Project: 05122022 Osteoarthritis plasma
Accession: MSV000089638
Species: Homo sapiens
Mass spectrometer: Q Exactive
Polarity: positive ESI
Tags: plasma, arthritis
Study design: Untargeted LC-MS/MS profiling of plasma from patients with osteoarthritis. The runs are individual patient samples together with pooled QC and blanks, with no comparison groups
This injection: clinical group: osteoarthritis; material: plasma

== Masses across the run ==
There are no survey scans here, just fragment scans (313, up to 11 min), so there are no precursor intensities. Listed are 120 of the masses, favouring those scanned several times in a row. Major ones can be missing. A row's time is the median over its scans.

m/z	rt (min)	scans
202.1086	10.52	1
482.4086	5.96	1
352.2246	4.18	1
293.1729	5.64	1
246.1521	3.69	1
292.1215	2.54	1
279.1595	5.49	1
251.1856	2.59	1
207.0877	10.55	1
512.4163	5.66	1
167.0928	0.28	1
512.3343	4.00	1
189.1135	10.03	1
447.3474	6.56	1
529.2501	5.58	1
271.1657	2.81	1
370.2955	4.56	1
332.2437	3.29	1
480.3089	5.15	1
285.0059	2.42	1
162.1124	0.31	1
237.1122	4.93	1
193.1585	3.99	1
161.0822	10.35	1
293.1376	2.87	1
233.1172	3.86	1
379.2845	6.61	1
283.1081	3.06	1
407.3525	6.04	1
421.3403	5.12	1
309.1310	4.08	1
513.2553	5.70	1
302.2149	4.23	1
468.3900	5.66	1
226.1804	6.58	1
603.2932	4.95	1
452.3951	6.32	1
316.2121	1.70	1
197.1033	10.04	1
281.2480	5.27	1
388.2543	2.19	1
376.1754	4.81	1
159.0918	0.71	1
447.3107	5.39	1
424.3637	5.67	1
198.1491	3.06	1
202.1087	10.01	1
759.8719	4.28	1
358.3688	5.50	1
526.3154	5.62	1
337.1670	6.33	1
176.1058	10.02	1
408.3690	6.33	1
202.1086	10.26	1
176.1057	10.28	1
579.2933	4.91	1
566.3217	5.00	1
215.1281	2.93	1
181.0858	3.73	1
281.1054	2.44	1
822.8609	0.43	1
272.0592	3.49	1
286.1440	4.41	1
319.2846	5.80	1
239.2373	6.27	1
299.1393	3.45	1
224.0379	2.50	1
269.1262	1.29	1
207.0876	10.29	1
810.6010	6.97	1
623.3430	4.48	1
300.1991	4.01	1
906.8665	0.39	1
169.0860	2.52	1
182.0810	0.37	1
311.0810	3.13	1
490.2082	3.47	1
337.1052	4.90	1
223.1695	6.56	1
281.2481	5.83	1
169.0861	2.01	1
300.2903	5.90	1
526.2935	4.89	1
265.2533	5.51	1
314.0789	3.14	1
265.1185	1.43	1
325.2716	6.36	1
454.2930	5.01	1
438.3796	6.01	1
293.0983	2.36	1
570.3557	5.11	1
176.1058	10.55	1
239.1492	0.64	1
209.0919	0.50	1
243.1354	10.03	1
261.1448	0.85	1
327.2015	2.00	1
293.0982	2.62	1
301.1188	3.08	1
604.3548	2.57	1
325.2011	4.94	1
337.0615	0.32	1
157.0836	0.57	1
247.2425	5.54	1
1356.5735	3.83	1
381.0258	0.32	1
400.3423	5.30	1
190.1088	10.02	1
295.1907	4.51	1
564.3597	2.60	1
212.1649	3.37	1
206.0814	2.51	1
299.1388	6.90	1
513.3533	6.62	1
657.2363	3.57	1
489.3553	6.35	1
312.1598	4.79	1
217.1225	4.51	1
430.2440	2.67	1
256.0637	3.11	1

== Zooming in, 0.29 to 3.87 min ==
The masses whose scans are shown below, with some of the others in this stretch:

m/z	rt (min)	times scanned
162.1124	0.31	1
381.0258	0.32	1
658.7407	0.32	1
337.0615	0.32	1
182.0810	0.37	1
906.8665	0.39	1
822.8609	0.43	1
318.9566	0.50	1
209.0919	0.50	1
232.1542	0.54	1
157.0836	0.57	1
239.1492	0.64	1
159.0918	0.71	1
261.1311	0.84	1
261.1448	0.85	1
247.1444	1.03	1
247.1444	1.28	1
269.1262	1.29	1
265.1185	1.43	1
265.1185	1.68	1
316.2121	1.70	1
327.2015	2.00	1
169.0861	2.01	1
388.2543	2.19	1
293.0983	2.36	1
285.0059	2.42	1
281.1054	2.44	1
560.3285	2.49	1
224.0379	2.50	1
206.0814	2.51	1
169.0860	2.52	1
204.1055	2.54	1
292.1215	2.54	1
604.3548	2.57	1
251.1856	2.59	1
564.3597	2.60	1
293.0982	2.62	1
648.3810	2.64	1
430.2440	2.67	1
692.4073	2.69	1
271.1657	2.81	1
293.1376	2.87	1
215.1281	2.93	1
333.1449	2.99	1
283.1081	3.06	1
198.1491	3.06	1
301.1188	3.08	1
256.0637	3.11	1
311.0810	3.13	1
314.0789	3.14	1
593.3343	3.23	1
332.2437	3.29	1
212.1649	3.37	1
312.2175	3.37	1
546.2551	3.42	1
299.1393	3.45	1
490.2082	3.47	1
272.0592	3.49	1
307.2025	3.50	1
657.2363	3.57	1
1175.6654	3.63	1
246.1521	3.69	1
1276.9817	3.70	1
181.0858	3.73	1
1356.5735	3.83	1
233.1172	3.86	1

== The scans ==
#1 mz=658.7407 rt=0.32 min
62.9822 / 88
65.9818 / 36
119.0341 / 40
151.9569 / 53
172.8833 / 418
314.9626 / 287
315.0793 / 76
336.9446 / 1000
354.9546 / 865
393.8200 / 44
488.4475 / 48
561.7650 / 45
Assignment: Likely inorganic or metal-containing ion. Confidence 0.80.

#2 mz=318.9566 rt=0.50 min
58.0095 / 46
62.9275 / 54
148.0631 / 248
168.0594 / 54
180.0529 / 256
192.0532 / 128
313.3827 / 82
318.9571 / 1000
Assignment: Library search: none. Ranked ion formulas (unconfirmed): C9H8BrN2O6+, score 0.23.

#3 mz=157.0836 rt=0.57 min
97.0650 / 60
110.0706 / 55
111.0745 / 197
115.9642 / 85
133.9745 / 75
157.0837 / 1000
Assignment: Ion formula probably C6H14NaO3+.

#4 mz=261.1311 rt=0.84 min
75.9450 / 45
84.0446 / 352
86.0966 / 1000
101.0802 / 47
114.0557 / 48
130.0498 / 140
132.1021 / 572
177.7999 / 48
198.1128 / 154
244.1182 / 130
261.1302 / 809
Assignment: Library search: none. No formula scored well. Fragments with one fitting formula: 132.1021 C6H14NO2+, 86.0966 C5H12N+, 84.0446 C4H6NO+. Commonly read as 86.0966 (leucine or isoleucine immonium), 84.0446 (glutamate or glutamine fragment), though other structures fit.

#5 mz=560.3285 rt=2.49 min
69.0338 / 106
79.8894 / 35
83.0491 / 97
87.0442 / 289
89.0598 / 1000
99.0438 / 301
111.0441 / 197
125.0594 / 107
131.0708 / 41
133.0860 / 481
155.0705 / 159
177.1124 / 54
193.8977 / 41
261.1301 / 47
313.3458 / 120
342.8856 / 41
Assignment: Likely formula C24H46O13 ([M+NH4]+, ion C24H50NO13+). Confidence 0.96.
Peak assignments:
69.0338: C4H5O+
83.0491: C5H7O+
87.0442: C4H7O2+
89.0598: C4H9O2+
99.0438: C5H7O2+
111.0441: C6H7O2+
125.0594: C7H9O2+
131.0708: C6H11O3+
133.0860: C6H13O3+
155.0705: C8H11O3+
177.1124: C8H17O4+
313.3458: C21H45O+

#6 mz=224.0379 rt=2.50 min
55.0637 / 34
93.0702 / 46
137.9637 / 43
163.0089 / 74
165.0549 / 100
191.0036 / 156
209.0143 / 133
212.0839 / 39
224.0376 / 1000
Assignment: Likely formula C10H9NO3S ([M+H]+, ion C10H10NO3S+). Confidence 0.89.
Possible structures for C10H9NO3S [M+H]+ (probability):
15% COc1ccc2c(c1OC)C(=O)NC2=S (in silico)
85% not listed
Peak assignments:
93.0702: C7H9+ (loss of C3HNO3S)
163.0089: C8H5NOS+•
165.0549: C9H9O3+ (loss of CHNS)
191.0036: C9H5NO2S+•
209.0143: C9H7NO3S+•
224.0376: C10H10NO3S+ (precursor)

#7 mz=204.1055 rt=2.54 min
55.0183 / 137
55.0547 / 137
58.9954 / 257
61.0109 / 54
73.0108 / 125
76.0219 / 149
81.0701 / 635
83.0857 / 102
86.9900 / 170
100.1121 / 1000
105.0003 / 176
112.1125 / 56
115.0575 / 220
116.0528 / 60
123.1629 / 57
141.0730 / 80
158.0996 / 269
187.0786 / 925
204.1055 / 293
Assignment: Likely formula C9H17NO2S ([M+H]+, ion C9H18NO2S+). Confidence 1.00. Class: Carboxylic acids and derivatives.
Possible structures for C9H17NO2S [M+H]+ (probability):
27% 2-pentyl-1,3-thiazolidine-4-carboxylic acid, CCCCCC1NC(C(=O)O)CS1
12% 2-pentan-2-yl-1,3-thiazolidine-4-carboxylic acid, CCCC(C)C1NC(C(=O)O)CS1
4% CC(C)CCC1NC(C(=O)O)CS1 (in silico)
3% CCC(C)CC1NC(C(=O)O)CS1 (in silico)
54% not listed
Peak assignments:
55.0183: C3H3O+ (loss of C6H15NOS)
55.0547: C4H7+ (loss of C5H11NO2S)
58.9954: C2H3S+ (loss of C7H15NO2)
61.0109: C2H5S+ (loss of C7H13NO2)
73.0108: C3H5S+ (loss of C6H13NO2)
76.0219: C2H6NS+ (loss of C7H12O2)
81.0701: C6H9+ (loss of C3H9NO2S)
83.0857: C6H11+ (loss of C3H7NO2S)
86.9900: C3H3OS+ (loss of C6H15NO)
100.1121: C6H14N+ (loss of C3H4O2S)
105.0003: C3H5O2S+ (loss of C6H13N)
112.1125: C7H14N+ (loss of C2H4O2S)
115.0575: C6H11S+ (loss of C3H7NO2)
116.0528: C5H10NS+ (loss of C4H8O2)
141.0730: C8H13S+ (loss of CH5NO2)
158.0996: C8H16NS+ (loss of CH2O2)
187.0786: C9H15O2S+ (loss of NH3)
204.1055: C9H18NO2S+ (precursor)

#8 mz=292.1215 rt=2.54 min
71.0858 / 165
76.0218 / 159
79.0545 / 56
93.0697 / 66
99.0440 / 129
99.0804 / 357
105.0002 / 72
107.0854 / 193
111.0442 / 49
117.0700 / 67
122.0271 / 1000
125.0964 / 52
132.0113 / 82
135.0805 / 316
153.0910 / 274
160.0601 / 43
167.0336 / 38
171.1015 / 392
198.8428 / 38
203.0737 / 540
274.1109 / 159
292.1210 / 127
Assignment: Likely formula C12H21NO5S ([M+H]+, ion C12H22NO5S+). Confidence 0.98. Class: Carboxylic acids and derivatives.
Peak assignments:
71.0858: C5H11+
76.0218: C2H6NS+
79.0545: C6H7+
93.0697: C7H9+ (loss of C5H13NO5S)
99.0440: C5H7O2+ (loss of C7H15NO3S)
99.0804: C6H11O+ (loss of C6H11NO4S)
105.0002: C3H5O2S+ (loss of C9H17NO3)
107.0854: C8H11+ (loss of C4H11NO5S)
111.0442: C6H7O2+ (loss of C6H15NO3S)
117.0700: C9H9+
122.0271: C3H8NO2S+ (loss of C9H14O3)
125.0964: C8H13O+ (loss of C4H9NO4S)
132.0113: C4H6NO2S+ (loss of C8H16O3)
135.0805: C9H11O+
153.0910: C9H13O2+ (loss of C3H9NO3S)
160.0601: C6H10NO4+ (loss of C6H12OS)
171.1015: C9H15O3+ (loss of C3H7NO2S)
203.0737: C9H15O3S+ (loss of C3H7NO2)
274.1109: C12H20NO4S+ (loss of H2O)
292.1210: C12H22NO5S+ (precursor)

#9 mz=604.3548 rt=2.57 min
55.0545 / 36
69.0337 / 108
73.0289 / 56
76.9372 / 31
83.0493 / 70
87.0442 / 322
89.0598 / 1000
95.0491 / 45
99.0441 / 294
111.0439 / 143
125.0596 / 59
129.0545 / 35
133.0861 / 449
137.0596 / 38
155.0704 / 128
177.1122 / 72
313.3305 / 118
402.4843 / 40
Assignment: Likely formula C26H50O14 ([M+NH4]+, ion C26H54NO14+). Confidence 0.92.
Possible structures for C26H50O14 [M+NH4]+ (probability):
11% OCCOCCOCCOCCOCCOC1COC2C(OCCOCCOCCOCCOCCO)COC12 (in silico)
4% OCCOCCOCCOCCOCCOCCOC1COC2C(OCCOCCOCCOCCO)COC12 (in silico)
85% not listed
Peak assignments:
69.0337: C4H5O+
73.0289: C3H5O2+
83.0493: C5H7O+
87.0442: C4H7O2+
89.0598: C4H9O2+
95.0491: C6H7O+
99.0441: C5H7O2+
111.0439: C6H7O2+
125.0596: C7H9O2+
133.0861: C6H13O3+
155.0704: C8H11O3+
177.1122: C8H17O4+

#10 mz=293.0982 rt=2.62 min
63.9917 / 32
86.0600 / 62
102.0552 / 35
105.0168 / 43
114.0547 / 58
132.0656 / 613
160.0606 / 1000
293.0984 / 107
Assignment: [M+H]+ of C10H16N2O8; probably EDTA, O=C(O)CN(CCN(CC(=O)O)CC(=O)O)CC(=O)O or a near isomer. Confidence 0.85. Class: Carboxylic acids and derivatives.
Possible structures for C10H16N2O8 [M+H]+ (probability):
47% EDTA, O=C(O)CN(CCN(CC(=O)O)CC(=O)O)CC(=O)O
53% not listed
Peak assignments:
86.0600: C4H8NO+
114.0547: C5H8NO2+ (loss of C5H9NO6)
132.0656: C5H10NO3+ (loss of C5H7NO5)
160.0606: C6H10NO4+ (loss of C4H7NO4)
293.0984: C10H17N2O8+ (precursor)

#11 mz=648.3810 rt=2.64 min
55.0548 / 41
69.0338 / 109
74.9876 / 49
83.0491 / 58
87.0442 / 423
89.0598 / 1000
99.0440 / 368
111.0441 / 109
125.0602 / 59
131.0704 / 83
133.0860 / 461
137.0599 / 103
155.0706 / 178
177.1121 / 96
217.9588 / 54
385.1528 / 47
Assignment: Likely formula C28H54O15 ([M+NH4]+, ion C28H58NO15+). Confidence 0.94.
Possible structures for C28H54O15 [M+NH4]+ (probability):
14% OCCOCCOCCOCCOCCOCCOC1COC2C(OCCOCCOCCOCCOCCO)COC12 (in silico)
86% not listed
Peak assignments:
55.0548: C4H7+
69.0338: C4H5O+
83.0491: C5H7O+
87.0442: C4H7O2+
89.0598: C4H9O2+
99.0440: C5H7O2+
111.0441: C6H7O2+
125.0602: C7H9O2+
131.0704: C6H11O3+
133.0860: C6H13O3+
137.0599: C8H9O2+
155.0706: C8H11O3+
177.1121: C8H17O4+

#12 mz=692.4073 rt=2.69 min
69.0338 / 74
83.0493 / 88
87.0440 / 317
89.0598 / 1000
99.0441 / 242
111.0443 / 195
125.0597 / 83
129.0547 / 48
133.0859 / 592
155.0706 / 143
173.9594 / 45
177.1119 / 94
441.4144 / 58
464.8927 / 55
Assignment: Likely formula C30H58O16 ([M+NH4]+, ion C30H62NO16+). Confidence 0.95.
Peak assignments:
69.0338: C4H5O+
83.0493: C5H7O+
87.0440: C4H7O2+
89.0598: C4H9O2+
99.0441: C5H7O2+
111.0443: C6H7O2+
125.0597: C7H9O2+
129.0547: C6H9O3+
133.0859: C6H13O3+
155.0706: C8H11O3+
177.1119: C8H17O4+

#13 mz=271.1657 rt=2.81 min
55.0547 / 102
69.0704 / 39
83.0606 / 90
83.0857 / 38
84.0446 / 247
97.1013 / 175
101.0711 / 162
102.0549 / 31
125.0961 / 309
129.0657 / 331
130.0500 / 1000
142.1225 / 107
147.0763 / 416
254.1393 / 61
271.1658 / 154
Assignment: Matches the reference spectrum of FA 8:1 amide of glutamine: C13H22N2O4, ion [M+H]+. Belongs to N-acyl amide.
Peak assignments:
55.0547: C4H7+
69.0704: C5H9+
83.0606: C4H7N2+ (loss of C9H16O4)
83.0857: C6H11+ (loss of C7H12N2O4)
84.0446: C4H6NO+ (loss of C9H17NO3)
97.1013: C7H13+ (loss of C6H10N2O4)
101.0711: C4H9N2O+ (loss of C9H14O3)
102.0549: C4H8NO2+ (loss of C9H15NO2)
125.0961: C8H13O+ (loss of C5H10N2O3)
129.0657: C5H9N2O2+ (loss of C8H14O2)
130.0500: C5H8NO3+ (loss of C8H15NO)
142.1225: C8H16NO+ (loss of C5H7NO3)
147.0763: C5H11N2O3+ (loss of C8H12O)
254.1393: C13H20NO4+ (loss of NH3)
271.1658: C13H23N2O4+ (precursor)

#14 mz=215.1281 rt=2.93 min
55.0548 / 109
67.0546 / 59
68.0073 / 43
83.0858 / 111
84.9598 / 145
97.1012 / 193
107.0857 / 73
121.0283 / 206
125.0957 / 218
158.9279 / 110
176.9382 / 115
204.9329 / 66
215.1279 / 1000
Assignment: Composition C11H19O4+; not identified further. Confidence 0.98.
Peak assignments:
55.0548: C4H7+ (loss of C7H12O4)
67.0546: C5H7+ (loss of C6H12O4)
83.0858: C6H11+ (loss of C5H8O4)
97.1012: C7H13+ (loss of C4H6O4)
107.0857: C8H11+ (loss of C3H8O4)
125.0957: C8H13O+ (loss of C3H6O3)
215.1279: C11H19O4+ (precursor)

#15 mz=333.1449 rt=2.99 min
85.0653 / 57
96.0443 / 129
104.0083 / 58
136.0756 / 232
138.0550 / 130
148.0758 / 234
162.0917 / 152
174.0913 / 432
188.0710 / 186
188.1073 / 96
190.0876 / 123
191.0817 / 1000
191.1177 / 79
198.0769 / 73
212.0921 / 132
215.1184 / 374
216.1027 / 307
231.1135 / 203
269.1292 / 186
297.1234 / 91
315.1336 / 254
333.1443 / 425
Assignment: Likely formula C17H20N2O5 ([M+H]+, ion C17H21N2O5+). Confidence 0.85.
Peak assignments:
85.0653: C5H9O+
96.0443: C5H6NO+
136.0756: C8H10NO+ (loss of C9H11NO4)
138.0550: C7H8NO2+ (loss of C10H13NO3)
148.0758: C9H10NO+ (loss of C8H11NO4)
162.0917: C10H12NO+ (loss of C7H9NO4)
174.0913: C11H12NO+ (loss of C6H9NO4)
188.0710: C11H10NO2+ (loss of C6H11NO3)
188.1073: C12H14NO+ (loss of C5H7NO4)
191.0817: C10H11N2O2+ (loss of C7H10O3)
191.1177: C11H15N2O+ (loss of C6H6O4)
198.0769: C9H12NO4+ (loss of C8H9NO)
212.0921: C10H14NO4+ (loss of C7H7NO)
215.1184: C13H15N2O+ (loss of C4H6O4)
216.1027: C13H14NO2+ (loss of C4H7NO3)
231.1135: C13H15N2O2+ (loss of C4H6O3)
269.1292: C16H17N2O2+ (loss of CH2O2 + H2O)
297.1234: C17H17N2O3+ (loss of 2 H2O)
315.1336: C17H19N2O4+ (loss of H2O)
333.1443: C17H21N2O5+ (precursor)

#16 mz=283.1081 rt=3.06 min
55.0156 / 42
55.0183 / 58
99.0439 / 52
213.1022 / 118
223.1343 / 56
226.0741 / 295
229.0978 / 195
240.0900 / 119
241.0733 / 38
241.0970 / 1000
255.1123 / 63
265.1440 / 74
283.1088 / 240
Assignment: Composition C16H15N2O3+; not identified further. This ion alone may not settle the call. Confidence 0.95.
Peak assignments:
55.0183: C3H3O+
99.0439: C5H7O2+ (loss of C11H8N2O)
213.1022: C13H13N2O+ (loss of C3H2O2)
226.0741: C13H10N2O2+•
229.0978: C13H13N2O2+ (loss of C3H2O)
240.0900: C14H12N2O2+•
241.0970: C14H13N2O2+ (loss of C2H2O)
255.1123: C15H15N2O2+ (loss of CO)
283.1088: C16H15N2O3+ (precursor)

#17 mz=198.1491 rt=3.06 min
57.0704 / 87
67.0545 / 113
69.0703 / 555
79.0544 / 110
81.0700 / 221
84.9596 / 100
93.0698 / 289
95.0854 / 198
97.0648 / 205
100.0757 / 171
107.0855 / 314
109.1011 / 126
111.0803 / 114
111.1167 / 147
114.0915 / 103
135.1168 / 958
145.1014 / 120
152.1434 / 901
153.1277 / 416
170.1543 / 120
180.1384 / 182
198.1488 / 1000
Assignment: Composition C11H20NO2+; not identified further. Confidence 1.00.
Peak assignments:
57.0704: C4H9+ (loss of C7H11NO2)
67.0545: C5H7+ (loss of C6H13NO2)
69.0703: C5H9+ (loss of C6H11NO2)
79.0544: C6H7+ (loss of C5H13NO2)
81.0700: C6H9+ (loss of C5H11NO2)
93.0698: C7H9+ (loss of C4H11NO2)
95.0854: C7H11+ (loss of C4H9NO2)
97.0648: C6H9O+ (loss of C5H11NO)
100.0757: C5H10NO+ (loss of C6H10O)
107.0855: C8H11+ (loss of C3H9NO2)
109.1011: C8H13+ (loss of C3H7NO2)
111.0803: C7H11O+ (loss of C4H9NO)
111.1167: C8H15+ (loss of C3H5NO2)
114.0915: C6H12NO+ (loss of C5H8O)
135.1168: C10H15+ (loss of CH5NO2)
145.1014: C11H13+ (loss of 2 H2O + NH3)
152.1434: C10H18N+ (loss of CH2O2)
153.1277: C10H17O+ (loss of CH3NO)
170.1543: C10H20NO+ (loss of CO)
180.1384: C11H18NO+ (loss of H2O)
198.1488: C11H20NO2+ (precursor)

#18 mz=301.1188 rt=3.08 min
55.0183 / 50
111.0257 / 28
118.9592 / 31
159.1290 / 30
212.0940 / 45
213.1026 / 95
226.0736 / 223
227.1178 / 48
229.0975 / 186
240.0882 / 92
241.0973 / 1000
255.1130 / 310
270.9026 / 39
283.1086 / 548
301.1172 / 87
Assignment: Likely formula C16H16N2O4 ([M+H]+, ion C16H17N2O4+). Confidence 0.92.
Possible structures for C16H16N2O4 [M+H]+ (probability):
16% C=CC1=C(C)C(=CC2=NC(=O)C(CCC(=O)O)=C2C)NC1=O
84% not listed
Peak assignments:
55.0183: C3H3O+
213.1026: C13H13N2O+ (loss of C3H4O3)
226.0736: C13H10N2O2+•
227.1178: C14H15N2O+ (loss of C2H2O3)
229.0975: C13H13N2O2+ (loss of C3H4O2)
241.0973: C14H13N2O2+ (loss of C2H4O2)
255.1130: C15H15N2O2+ (loss of CH2O2)
283.1086: C16H15N2O3+ (loss of H2O)
301.1172: C16H17N2O4+ (precursor)

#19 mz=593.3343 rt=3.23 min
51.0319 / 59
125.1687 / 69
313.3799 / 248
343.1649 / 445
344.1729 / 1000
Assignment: Composition C33H45N4O6+; not identified further. Confidence 0.92.
Peak assignments:
343.1649: C19H23N2O4+
344.1729: C19H24N2O4+•

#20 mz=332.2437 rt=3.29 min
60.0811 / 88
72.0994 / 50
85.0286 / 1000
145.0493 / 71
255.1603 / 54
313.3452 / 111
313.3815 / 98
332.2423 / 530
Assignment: CAR 10:0;O, C17H33NO5, [M+H]+; acylcarnitine by its class-specific fragments. Only the carbons, unsaturation and extra oxygens of the chain are known.
Peak assignments:
60.0811: C3H10N+
85.0286: C4H5O2+
145.0493: C6H9O4+ (loss of C11H25NO)
332.2423: C17H34NO5+ (precursor)

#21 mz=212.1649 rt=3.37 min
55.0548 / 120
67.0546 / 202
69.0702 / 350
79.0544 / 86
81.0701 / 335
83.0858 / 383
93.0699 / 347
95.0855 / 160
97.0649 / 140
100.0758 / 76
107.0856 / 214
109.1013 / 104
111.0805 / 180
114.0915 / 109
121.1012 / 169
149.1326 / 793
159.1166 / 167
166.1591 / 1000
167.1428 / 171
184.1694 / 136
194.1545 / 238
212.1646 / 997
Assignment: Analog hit: Dodecanedioic acid | O=C(O)CCCCCCCCCCC(=O)O | [M+H-H2O]+ | delta -0.9840 | +HN -O. Ion formula C12H22NO2+. The link is tentative.
Peak assignments:
55.0548: C4H7+ (loss of C8H15NO2)
67.0546: C5H7+ (loss of C7H15NO2)
69.0702: C5H9+ (loss of C7H13NO2)
79.0544: C6H7+ (loss of C6H15NO2)
81.0701: C6H9+ (loss of C6H13NO2)
83.0858: C6H11+ (loss of C6H11NO2)
93.0699: C7H9+ (loss of C5H13NO2)
95.0855: C7H11+ (loss of C5H11NO2)
97.0649: C6H9O+ (loss of C6H13NO)
107.0856: C8H11+ (loss of C4H11NO2)
109.1013: C8H13+ (loss of C4H9NO2)
111.0805: C7H11O+ (loss of C5H11NO)
114.0915: C6H12NO+ (loss of C6H10O)
121.1012: C9H13+ (loss of C3H9NO2)
149.1326: C11H17+ (loss of CH5NO2)
159.1166: C12H15+ (loss of 2 H2O + NH3)
166.1591: C11H20N+ (loss of CH2O2)
167.1428: C11H19O+ (loss of CH3NO)
212.1646: C12H22NO2+ (precursor)

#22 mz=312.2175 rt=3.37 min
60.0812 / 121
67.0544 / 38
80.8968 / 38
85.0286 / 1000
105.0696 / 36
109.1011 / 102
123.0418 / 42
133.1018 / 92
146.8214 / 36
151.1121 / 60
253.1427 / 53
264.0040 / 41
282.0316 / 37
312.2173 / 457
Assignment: Fragments are those of a acylcarnitine. Mass fits CAR 10:2, C17H29NO4, as [M+H]+.
Peak assignments:
60.0812: C3H10N+
85.0286: C4H5O2+
109.1011: C8H13+
133.1018: C10H13+ (loss of C7H17NO4)
151.1121: C10H15O+ (loss of C7H15NO3)
253.1427: C14H21O4+ (loss of C3H9N)
312.2173: C17H30NO4+ (precursor)

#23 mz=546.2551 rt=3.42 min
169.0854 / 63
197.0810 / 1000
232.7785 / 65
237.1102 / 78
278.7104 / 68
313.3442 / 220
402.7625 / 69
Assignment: Ion formula probably C25H40NO12+. Confidence 0.76.
Peak assignments:
169.0854: C9H13O3+
197.0810: C10H13O4+

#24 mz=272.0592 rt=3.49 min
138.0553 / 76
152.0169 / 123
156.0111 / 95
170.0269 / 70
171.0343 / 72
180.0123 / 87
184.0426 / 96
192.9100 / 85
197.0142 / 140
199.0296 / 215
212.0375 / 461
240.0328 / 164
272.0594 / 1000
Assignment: Likely formula C11H13NO5S ([M+H]+, ion C11H14NO5S+). Confidence 0.94.
Peak assignments:
138.0553: C7H8NO2+ (loss of C4H6O3S)
152.0169: C7H6NOS+ (loss of C4H8O4)
156.0111: C6H6NO2S+ (loss of C5H8O3)
170.0269: C7H8NO2S+ (loss of C4H6O3)
171.0343: C7H9NO2S+•
180.0123: C8H6NO2S+ (loss of C3H8O3)
184.0426: C8H10NO2S+ (loss of C3H4O3)
197.0142: C8H7NO3S+•
199.0296: C8H9NO3S+•
212.0375: C9H10NO3S+ (loss of C2H4O2)
240.0328: C10H10NO4S+ (loss of CH4O)
272.0594: C11H14NO5S+ (precursor)

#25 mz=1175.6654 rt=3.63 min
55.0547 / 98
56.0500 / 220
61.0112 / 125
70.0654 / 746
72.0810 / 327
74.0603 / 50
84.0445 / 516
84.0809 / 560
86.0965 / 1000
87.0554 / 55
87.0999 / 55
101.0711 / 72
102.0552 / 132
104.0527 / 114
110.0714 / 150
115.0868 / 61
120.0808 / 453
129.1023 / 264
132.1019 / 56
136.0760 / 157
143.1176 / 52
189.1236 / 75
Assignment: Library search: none. No formula scored well. Fragments with one fitting formula: 143.1176 C7H15N2O+, 136.0760 C8H10NO+, 132.1019 C6H14NO2+, 129.1023 C6H13N2O+, 120.0808 C8H10N+, 115.0868 C5H11N2O+, 110.0714 C5H8N3+, 102.0552 C4H8NO2+, 101.0711 C4H9N2O+, 87.0554 C3H7N2O+, 86.0965 C5H12N+, 84.0809 C5H10N+, 84.0445 C4H6NO+, 74.0603 C3H8NO+, 72.0810 C4H10N+, 70.0654 C4H8N+, 56.0500 C3H6N+, 55.0547 C4H7+. Commonly read as 136.0760 (tyrosine immonium), 120.0808 (phenylalanine immonium), 110.0714 (histidine immonium), though other structures fit.

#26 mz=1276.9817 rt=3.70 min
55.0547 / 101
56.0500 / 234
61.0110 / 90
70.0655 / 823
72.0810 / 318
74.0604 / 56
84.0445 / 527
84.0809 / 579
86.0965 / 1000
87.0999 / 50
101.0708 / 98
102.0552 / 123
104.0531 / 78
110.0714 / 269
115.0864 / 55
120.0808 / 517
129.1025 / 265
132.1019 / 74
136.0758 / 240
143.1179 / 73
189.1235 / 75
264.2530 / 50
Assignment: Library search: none. No formula scored well. Fragments with one fitting formula: 143.1179 C7H15N2O+, 136.0758 C8H10NO+, 132.1019 C6H14NO2+, 129.1025 C6H13N2O+, 120.0808 C8H10N+, 115.0864 C5H11N2O+, 110.0714 C5H8N3+, 102.0552 C4H8NO2+, 101.0708 C4H9N2O+, 86.0965 C5H12N+, 84.0809 C5H10N+, 84.0445 C4H6NO+, 74.0604 C3H8NO+, 72.0810 C4H10N+, 70.0655 C4H8N+, 56.0500 C3H6N+, 55.0547 C4H7+. Commonly read as 136.0758 (tyrosine immonium), 120.0808 (phenylalanine immonium), 110.0714 (histidine immonium), though other structures fit.

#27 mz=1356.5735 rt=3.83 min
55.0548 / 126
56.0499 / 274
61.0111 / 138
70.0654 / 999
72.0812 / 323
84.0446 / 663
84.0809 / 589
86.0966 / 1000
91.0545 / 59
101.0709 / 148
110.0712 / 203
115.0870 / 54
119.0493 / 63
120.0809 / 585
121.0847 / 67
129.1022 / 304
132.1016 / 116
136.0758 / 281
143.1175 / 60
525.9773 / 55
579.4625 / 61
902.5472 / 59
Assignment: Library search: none. No formula scored well. Fragments with one fitting formula: 143.1175 C7H15N2O+, 136.0758 C8H10NO+, 132.1016 C6H14NO2+, 129.1022 C6H13N2O+, 120.0809 C8H10N+, 115.0870 C5H11N2O+, 110.0712 C5H8N3+, 101.0709 C4H9N2O+, 91.0545 C7H7+, 86.0966 C5H12N+, 84.0809 C5H10N+, 84.0446 C4H6NO+, 72.0812 C4H10N+, 70.0654 C4H8N+, 56.0499 C3H6N+, 55.0548 C4H7+. Commonly read as 136.0758 (tyrosine immonium), 120.0809 (phenylalanine immonium), 110.0712 (histidine immonium), though other structures fit.

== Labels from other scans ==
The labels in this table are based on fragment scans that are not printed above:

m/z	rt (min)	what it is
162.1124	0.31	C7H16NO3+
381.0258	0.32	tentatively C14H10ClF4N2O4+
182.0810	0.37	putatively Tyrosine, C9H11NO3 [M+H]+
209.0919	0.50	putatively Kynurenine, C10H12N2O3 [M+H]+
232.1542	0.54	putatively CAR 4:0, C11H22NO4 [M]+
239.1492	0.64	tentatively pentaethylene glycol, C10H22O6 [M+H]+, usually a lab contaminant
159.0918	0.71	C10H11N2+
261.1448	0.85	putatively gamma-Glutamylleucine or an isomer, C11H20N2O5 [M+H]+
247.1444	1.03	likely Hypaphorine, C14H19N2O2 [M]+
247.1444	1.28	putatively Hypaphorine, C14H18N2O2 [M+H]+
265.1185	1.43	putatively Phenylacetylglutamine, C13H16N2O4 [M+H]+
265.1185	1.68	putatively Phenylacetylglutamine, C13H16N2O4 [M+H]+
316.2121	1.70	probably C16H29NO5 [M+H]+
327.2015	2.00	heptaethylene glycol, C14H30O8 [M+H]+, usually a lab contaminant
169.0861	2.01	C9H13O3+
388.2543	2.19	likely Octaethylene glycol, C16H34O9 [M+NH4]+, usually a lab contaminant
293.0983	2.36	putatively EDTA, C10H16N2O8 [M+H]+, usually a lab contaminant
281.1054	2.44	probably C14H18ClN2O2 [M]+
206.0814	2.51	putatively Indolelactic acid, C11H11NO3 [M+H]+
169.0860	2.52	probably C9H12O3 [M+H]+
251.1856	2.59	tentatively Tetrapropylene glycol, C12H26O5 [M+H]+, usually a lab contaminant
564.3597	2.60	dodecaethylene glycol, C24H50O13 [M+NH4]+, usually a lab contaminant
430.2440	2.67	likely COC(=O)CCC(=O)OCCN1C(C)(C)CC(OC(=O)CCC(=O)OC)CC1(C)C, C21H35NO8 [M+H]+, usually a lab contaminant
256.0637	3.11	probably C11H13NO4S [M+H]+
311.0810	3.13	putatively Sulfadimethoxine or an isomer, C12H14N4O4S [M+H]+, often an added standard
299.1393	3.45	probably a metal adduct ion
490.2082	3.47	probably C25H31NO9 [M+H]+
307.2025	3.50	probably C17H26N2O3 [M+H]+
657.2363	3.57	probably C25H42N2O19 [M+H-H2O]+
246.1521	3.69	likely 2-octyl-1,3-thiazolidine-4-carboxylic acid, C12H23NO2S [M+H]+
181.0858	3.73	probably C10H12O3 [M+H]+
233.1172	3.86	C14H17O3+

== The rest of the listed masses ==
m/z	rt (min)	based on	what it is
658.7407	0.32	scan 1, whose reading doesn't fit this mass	no label
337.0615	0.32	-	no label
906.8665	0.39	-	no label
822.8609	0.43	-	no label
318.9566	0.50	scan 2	no label
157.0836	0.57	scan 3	tentatively C6H14NaO3+
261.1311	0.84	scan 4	no label
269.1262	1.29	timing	probably [M+Na]+ of the molecule that gives 247.1444 (putatively Hypaphorine)
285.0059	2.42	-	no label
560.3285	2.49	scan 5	probably C24H46O13 [M+NH4]+
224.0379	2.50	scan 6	probably C10H9NO3S [M+H]+
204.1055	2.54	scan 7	probably C9H17NO2S [M+H]+
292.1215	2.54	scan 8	probably C12H21NO5S [M+H]+
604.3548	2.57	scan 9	probably C26H50O14 [M+NH4]+
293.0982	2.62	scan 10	likely EDTA or an isomer, C10H16N2O8 [M+H]+, usually a lab contaminant
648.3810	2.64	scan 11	probably C28H54O15 [M+NH4]+
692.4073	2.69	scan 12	probably C30H58O16 [M+NH4]+
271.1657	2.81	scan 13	putatively FA 8:1 amide of glutamine, C13H22N2O4 [M+H]+
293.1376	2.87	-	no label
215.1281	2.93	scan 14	C11H19O4+
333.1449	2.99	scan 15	probably C17H20N2O5 [M+H]+
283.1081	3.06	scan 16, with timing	probably [M+H-H2O]+ of the molecule that gives 301.1188 (C16H16N2O4)
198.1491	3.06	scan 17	C11H20NO2+
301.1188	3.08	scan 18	probably C16H16N2O4 [M+H]+
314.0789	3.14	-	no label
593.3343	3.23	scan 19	C33H45N4O6+
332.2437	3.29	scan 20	CAR 10:0;O, C17H33NO5 [M+H]+
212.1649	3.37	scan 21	C12H22NO2+
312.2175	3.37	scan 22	CAR 10:2, C17H29NO4 [M+H]+
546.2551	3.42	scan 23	tentatively C25H40NO12+
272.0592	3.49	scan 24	probably C11H13NO5S [M+H]+
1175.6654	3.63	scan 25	no label
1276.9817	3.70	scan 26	no label
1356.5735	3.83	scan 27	no label

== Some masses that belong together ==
- At 1.28 min, 2 masses probably come from one molecule, putatively Hypaphorine (C14H18N2O2): 247.1444 [M+H]+ and 269.1262 [M+Na]+.
- At 3.08 min, 2 masses probably come from one molecule, C16H16N2O4: 301.1188 [M+H]+ and 283.1081 [M+H-H2O]+.